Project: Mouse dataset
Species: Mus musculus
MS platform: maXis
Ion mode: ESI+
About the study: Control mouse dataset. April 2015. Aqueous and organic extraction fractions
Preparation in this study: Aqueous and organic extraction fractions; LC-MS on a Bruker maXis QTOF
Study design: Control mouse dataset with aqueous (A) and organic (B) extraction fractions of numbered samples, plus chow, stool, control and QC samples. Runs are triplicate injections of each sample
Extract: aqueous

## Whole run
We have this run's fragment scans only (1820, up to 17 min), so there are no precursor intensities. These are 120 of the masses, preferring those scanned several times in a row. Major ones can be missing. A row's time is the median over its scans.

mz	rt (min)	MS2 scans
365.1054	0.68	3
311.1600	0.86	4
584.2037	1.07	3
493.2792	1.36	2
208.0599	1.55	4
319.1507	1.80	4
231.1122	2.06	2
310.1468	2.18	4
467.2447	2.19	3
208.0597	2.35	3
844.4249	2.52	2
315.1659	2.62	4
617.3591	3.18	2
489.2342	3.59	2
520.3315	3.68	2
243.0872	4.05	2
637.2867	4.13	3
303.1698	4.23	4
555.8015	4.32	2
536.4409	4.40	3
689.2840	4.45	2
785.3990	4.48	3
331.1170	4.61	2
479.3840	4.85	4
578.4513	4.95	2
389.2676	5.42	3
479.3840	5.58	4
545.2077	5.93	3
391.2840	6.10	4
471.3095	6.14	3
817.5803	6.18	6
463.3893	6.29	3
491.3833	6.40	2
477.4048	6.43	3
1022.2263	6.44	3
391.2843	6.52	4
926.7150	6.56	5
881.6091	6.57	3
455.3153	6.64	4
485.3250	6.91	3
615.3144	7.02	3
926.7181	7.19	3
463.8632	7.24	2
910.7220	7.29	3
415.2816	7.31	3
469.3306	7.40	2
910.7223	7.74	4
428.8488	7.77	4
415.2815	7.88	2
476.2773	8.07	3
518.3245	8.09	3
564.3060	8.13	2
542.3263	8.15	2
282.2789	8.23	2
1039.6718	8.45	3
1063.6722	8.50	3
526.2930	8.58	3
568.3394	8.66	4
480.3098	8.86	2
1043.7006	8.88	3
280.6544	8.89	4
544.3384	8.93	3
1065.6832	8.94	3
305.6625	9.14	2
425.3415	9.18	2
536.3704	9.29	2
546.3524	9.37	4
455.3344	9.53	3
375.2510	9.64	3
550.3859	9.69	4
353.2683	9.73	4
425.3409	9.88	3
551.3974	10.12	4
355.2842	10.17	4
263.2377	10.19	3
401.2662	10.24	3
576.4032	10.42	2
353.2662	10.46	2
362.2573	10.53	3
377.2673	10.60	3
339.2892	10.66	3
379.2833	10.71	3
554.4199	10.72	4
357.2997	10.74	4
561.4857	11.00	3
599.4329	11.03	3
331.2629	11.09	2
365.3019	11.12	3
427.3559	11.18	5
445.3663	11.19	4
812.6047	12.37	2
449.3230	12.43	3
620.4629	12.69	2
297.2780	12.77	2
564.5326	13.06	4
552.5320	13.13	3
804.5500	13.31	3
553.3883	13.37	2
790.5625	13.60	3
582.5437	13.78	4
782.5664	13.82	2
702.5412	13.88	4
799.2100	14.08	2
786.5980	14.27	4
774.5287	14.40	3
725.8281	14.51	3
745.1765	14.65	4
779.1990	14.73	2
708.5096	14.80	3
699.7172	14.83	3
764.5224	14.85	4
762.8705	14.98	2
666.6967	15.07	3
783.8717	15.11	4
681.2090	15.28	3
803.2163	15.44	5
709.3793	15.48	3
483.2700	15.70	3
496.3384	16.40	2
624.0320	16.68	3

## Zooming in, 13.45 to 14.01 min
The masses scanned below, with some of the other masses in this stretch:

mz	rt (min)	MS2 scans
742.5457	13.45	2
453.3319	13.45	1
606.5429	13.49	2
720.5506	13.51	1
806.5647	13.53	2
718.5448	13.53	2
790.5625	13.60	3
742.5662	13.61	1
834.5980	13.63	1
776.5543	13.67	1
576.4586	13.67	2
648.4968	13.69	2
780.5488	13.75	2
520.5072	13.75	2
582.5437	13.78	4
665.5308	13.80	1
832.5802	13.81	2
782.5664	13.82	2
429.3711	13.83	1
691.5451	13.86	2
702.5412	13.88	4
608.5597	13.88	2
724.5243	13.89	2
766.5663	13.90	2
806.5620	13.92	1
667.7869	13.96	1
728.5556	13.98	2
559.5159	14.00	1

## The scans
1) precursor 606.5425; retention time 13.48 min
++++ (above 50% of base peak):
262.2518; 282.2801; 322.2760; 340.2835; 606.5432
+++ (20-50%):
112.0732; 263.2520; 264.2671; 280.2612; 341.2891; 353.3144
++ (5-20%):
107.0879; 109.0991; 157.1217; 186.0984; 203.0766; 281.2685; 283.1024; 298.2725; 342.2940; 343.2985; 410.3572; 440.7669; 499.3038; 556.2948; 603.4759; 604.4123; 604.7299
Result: Tentative composition C38H72NO4+. This scan alone may not settle the call.

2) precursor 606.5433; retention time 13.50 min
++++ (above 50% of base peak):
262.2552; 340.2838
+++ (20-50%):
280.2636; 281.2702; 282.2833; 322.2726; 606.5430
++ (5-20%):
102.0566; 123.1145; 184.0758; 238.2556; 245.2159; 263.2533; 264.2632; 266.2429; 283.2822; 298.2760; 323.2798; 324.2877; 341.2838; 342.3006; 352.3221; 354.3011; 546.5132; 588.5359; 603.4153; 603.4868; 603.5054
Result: Tentative composition C38H72NO4+. (p = 0.80).
Peak formulas, by exact mass: 606.5430 = precursor | 588.5359 = C38H70NO3+ loss of H2O | 342.3006 = C20H40NO3+ | 340.2838 = C20H38NO3+ | 324.2877 = C20H38NO2+ | 322.2726 = C20H36NO2+ | 280.2636 = C18H34NO+

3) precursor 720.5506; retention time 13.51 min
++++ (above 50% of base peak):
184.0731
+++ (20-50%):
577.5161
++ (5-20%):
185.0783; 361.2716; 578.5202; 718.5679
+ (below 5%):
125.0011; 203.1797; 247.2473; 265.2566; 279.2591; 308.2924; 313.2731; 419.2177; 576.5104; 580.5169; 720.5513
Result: PC 31:0, C39H78NO8P, [M+H]+; phosphatidylcholine by its class-specific fragments.
Peak formulas, by exact mass: 720.5513 = precursor | 577.5161 = C37H69O4+ | 361.2716 = C23H37O3+ | 184.0731 = C5H15NO4P+

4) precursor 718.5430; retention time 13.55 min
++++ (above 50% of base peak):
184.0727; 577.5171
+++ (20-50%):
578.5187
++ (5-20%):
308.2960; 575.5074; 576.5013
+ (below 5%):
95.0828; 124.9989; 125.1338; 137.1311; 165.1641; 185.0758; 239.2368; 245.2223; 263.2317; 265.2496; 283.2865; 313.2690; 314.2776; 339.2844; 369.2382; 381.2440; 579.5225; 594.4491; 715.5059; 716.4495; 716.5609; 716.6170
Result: Ion formula C39H77NO8P+; adduct and structure open. (p = 1.00). Likely class: Glycerophospholipids.
Peak formulas, by exact mass: 577.5171 = C37H69O4+ | 239.2368 = C16H31O+ | 184.0727 = C5H15NO4P+

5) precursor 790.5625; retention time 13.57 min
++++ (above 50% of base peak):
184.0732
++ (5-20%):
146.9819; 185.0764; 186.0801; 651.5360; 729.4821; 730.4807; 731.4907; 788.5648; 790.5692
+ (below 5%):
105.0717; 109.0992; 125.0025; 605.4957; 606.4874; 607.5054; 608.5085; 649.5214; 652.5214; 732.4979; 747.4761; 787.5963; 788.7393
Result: Tentatively the lipid PC 34:2;O2 (C42H80NO10P, [M+H]+). This scan alone may not settle the call. (p = 0.61).
Peak formulas, by exact mass: 184.0732 = C5H15NO4P+

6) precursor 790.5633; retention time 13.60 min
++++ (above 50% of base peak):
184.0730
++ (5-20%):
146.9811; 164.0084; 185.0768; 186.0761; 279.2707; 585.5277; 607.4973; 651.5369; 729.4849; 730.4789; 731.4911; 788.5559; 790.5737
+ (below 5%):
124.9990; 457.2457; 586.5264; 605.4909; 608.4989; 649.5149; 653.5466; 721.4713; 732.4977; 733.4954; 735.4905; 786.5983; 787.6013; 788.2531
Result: Tentatively the lipid PC 34:2;O2 (C42H80NO10P, [M+H]+). This scan alone may not settle the call. (p = 0.63).
Peak formulas, by exact mass: 649.5149 = C36H74O7P+ | 184.0730 = C5H15NO4P+ | 124.9990 = C2H6O4P+

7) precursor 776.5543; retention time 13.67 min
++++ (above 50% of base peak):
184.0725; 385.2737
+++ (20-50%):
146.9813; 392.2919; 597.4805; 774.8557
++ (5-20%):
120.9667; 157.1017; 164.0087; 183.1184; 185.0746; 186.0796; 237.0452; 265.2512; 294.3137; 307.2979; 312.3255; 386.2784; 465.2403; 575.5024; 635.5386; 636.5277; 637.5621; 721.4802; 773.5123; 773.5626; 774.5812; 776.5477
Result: Ion formula C45H79NO7P+; adduct and structure open. (p = 0.94). Likely class: Glycerophospholipids.
Peak formulas, by exact mass: 776.5477 = precursor | 635.5386 = C43H71O3+ | 575.5024 = C37H67O4+ | 465.2403 = C25H38O6P+ | 385.2737 = C25H37O3+ | 312.3255 = C20H42NO+ | 307.2979 = C21H39O+ | 294.3137 = C20H40N+ | 265.2512 = C18H33O+ | 184.0725 = C5H15NO4P+

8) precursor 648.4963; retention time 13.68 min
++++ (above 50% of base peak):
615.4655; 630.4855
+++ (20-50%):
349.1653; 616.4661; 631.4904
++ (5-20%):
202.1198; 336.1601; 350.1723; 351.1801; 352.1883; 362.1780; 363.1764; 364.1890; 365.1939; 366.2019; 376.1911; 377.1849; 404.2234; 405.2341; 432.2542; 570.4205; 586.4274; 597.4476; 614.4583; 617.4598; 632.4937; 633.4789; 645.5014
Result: Tentative composition C42H66NO4+. (p = 0.57).
Peak formulas, by exact mass: 630.4855 = C42H64NO3+ loss of H2O | 615.4655 = C41H61NO3+• | 364.1890 = C23H26NO3+ | 352.1883 = C22H26NO3+ | 351.1801 = C22H25NO3+• | 350.1723 = C22H24NO3+ | 349.1653 = C22H23NO3+•

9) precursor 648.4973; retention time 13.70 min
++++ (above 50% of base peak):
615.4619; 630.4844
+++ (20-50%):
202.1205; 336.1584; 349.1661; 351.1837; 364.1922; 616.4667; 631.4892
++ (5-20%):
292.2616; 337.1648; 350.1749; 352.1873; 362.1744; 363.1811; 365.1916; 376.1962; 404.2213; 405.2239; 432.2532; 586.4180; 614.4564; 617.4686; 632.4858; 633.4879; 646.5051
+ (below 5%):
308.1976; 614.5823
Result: Tentative composition C42H66NO4+. (p = 0.57).
Peak formulas, by exact mass: 630.4844 = C42H64NO3+ loss of H2O | 615.4619 = C41H61NO3+• | 614.4564 = C41H60NO3+ | 352.1873 = C22H26NO3+ | 350.1749 = C22H24NO3+ | 349.1661 = C22H23NO3+• | 336.1584 = C21H22NO3+ | 292.2616 = C19H34NO+

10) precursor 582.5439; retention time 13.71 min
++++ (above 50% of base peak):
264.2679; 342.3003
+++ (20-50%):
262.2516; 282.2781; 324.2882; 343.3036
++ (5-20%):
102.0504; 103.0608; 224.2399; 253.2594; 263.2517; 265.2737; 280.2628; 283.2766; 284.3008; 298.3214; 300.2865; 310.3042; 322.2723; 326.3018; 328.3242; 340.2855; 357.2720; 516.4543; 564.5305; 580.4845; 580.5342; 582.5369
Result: Tentatively the lipid Cer 36:1;O3 (C36H71NO4, [M+H]+). (p = 0.67).
Peak formulas, by exact mass: 582.5369 = precursor | 564.5305 = C36H70NO3+ loss of H2O | 342.3003 = C20H40NO3+ | 324.2882 = C20H38NO2+ | 282.2781 = C18H36NO+ | 280.2628 = C18H34NO+ | 264.2679 = C18H34N+ | 262.2516 = C18H32N+

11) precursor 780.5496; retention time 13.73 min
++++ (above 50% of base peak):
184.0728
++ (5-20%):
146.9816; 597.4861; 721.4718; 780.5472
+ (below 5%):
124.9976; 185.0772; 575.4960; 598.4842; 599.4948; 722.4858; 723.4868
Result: Tentative composition C42H80NNaO8P+. (p = 0.62). Likely class: Glycerophospholipids.
Peak formulas, by exact mass: 780.5472 = precursor | 721.4718 = C39H71NaO8P+ loss of C3H9N | 146.9816 = C2H5NaO4P+

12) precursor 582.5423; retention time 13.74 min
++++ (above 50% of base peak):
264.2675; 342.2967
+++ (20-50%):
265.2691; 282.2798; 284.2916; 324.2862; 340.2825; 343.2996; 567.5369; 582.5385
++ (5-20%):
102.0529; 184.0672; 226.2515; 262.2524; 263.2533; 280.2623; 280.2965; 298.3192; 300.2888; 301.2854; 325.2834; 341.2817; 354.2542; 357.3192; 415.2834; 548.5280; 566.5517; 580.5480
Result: Ion formula C36H72NO4+; adduct and structure open. This scan alone may not settle the call. Much of the strong signal is not assigned to this ion.

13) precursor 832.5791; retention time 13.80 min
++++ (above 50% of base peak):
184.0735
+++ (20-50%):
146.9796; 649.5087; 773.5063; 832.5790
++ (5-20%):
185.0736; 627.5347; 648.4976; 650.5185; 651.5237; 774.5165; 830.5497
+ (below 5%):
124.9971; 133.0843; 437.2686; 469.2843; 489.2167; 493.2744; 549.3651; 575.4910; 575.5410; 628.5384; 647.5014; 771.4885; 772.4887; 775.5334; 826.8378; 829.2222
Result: Tentative composition C46H84NNaO8P+. (p = 0.61). Likely class: Glycerophospholipids.
Peak formulas, by exact mass: 832.5790 = precursor | 773.5063 = C43H75NaO8P+ loss of C3H9N | 650.5185 = C37H74NNaO4P+

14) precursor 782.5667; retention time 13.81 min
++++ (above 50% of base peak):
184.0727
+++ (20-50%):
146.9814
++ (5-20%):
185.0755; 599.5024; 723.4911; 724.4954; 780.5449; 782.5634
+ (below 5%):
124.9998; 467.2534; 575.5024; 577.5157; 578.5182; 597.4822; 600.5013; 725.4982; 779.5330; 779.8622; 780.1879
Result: Ion formula C42H82NNaO8P+; adduct and structure open. (p = 0.97). Likely class: Glycerophospholipids.
Peak formulas, by exact mass: 782.5634 = precursor | 723.4911 = C39H73NaO8P+ loss of C3H9N | 599.5024 = C39H67O4+ | 146.9814 = C2H5NaO4P+

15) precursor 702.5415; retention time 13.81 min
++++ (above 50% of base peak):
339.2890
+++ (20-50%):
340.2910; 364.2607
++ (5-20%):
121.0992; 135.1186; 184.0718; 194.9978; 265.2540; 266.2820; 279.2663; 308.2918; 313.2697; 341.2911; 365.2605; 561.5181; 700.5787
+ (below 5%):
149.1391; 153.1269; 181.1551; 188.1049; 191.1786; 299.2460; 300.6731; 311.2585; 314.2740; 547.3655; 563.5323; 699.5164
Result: Ion formula C39H77NO7P+; adduct and structure open. (p = 0.99).
Peak formulas, by exact mass: 339.2890 = C21H39O3+ | 308.2918 = C20H38NO+ | 279.2663 = C19H35O+ | 266.2820 = C18H36N+ | 184.0718 = C5H15NO4P+ | 153.1269 = C10H17O+

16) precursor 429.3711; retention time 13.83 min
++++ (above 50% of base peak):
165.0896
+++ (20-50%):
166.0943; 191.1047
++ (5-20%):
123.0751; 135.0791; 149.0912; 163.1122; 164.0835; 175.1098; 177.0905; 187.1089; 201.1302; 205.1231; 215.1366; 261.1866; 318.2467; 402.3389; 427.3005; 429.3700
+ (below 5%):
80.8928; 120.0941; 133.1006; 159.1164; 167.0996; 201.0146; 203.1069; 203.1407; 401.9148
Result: Ion formula C29H49O2+; adduct and structure open. (p = 0.96).
Peak formulas, by exact mass: 429.3700 = precursor | 203.1069 = C13H15O2+ | 191.1047 = C12H15O2+ | 177.0905 = C11H13O2+ | 165.0896 = C10H13O2+ | 159.1164 = C12H15+ | 135.0791 = C9H11O+ | 133.1006 = C10H13+

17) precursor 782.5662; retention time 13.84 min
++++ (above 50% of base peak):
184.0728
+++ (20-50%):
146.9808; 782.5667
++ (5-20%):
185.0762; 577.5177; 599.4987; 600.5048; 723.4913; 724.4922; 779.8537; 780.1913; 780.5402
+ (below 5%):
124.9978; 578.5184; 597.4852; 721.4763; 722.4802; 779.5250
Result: Ion formula C42H82NNaO8P+; adduct and structure open. (p = 0.97). Likely class: Glycerophospholipids.
Peak formulas, by exact mass: 782.5667 = precursor | 723.4913 = C39H73NaO8P+ loss of C3H9N | 146.9808 = C2H5NaO4P+

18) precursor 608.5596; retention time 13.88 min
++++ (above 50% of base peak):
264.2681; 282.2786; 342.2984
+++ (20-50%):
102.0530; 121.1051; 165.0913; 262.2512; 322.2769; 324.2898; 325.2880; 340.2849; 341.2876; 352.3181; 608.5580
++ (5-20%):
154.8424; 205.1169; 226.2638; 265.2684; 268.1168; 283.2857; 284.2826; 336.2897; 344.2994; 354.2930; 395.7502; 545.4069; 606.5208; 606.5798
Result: Tentative composition C38H74NO4+. (p = 0.54).
Peak formulas, by exact mass: 608.5580 = precursor | 352.3181 = C22H42NO2+ | 342.2984 = C20H40NO3+ | 340.2849 = C20H38NO3+ | 336.2897 = C21H38NO2+ | 325.2880 = C24H37+ | 324.2898 = C20H38NO2+ | 282.2786 = C18H36NO+ | 264.2681 = C18H34N+ | 262.2512 = C18H32N+ | 165.0913 = C10H13O2+

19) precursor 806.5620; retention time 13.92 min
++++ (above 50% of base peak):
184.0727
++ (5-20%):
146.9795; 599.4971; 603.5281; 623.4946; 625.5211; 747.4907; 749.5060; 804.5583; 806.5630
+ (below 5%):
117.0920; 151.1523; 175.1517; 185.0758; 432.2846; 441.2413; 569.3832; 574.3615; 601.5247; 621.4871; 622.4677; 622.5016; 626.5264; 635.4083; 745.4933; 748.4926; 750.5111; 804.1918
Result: Ion C46H81NO8P+, likely [M+H]+ of C46H80NO8P; structure open. (p = 0.91). Likely class: Glycerophospholipids.
Peak formulas, by exact mass: 806.5630 = precursor | 749.5060 = C43H74O8P+ loss of C3H7N | 747.4907 = C43H72O8P+ loss of C3H9N | 621.4871 = C41H65O4+ | 184.0727 = C5H15NO4P+

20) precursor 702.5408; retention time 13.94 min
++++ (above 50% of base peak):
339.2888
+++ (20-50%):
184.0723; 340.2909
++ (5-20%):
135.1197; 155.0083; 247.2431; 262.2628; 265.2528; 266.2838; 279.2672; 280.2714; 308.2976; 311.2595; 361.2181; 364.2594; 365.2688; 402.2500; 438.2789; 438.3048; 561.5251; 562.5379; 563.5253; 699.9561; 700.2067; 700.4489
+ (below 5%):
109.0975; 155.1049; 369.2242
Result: Ion formula C39H77NO7P+; adduct and structure open. (p = 1.00). Likely class: Glycerophospholipids.
Peak formulas, by exact mass: 561.5251 = C37H69O3+ | 365.2688 = C22H37O4+ | 364.2594 = C18H39NO4P+ | 339.2888 = C21H39O3+ | 279.2672 = C19H35O+ | 266.2838 = C18H36N+ | 265.2528 = C18H33O+ | 184.0723 = C5H15NO4P+

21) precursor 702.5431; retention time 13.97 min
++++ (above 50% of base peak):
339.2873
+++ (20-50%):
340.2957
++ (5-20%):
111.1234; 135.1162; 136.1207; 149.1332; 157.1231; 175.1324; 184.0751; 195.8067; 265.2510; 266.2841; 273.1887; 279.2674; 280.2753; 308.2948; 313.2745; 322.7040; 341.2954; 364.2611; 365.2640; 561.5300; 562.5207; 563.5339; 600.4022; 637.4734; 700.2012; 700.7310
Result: Ion formula C39H77NO7P+; adduct and structure open. (p = 1.00). Likely class: Glycerophospholipids.
Peak formulas, by exact mass: 339.2873 = C21H39O3+ | 308.2948 = C20H38NO+ | 279.2674 = C19H35O+ | 266.2841 = C18H36N+ | 265.2510 = C18H33O+ | 184.0751 = C12H10NO+ | 175.1324 = C9H19O3+ | 135.1162 = C10H15+

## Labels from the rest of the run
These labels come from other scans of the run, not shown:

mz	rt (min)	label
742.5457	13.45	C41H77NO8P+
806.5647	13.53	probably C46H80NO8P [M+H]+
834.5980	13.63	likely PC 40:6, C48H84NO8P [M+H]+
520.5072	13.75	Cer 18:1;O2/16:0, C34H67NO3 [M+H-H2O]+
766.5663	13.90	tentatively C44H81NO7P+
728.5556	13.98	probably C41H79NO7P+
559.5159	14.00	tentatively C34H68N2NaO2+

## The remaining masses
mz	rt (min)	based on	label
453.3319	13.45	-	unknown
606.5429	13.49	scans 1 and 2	tentatively C38H72NO4+
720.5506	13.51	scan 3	PC 31:0, C39H78NO8P [M+H]+
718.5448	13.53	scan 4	C39H77NO8P+
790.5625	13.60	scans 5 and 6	tentatively PC 34:2;O2, C42H80NO10P [M+H]+
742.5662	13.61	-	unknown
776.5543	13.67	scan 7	C45H79NO7P+
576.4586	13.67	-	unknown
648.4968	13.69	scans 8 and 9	tentatively C42H66NO4+
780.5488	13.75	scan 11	tentatively C42H80NNaO8P+
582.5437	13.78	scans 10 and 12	tentatively Cer 36:1;O3, C36H71NO4 [M+H]+
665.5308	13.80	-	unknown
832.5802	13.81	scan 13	tentatively C46H84NNaO8P+
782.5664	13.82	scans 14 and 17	C42H82NNaO8P+
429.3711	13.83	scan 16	C29H49O2+
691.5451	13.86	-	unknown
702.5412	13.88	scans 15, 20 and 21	C39H77NO7P+
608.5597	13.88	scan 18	tentatively C38H74NO4+
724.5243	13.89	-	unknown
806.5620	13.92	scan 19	probably C46H80NO8P [M+H]+
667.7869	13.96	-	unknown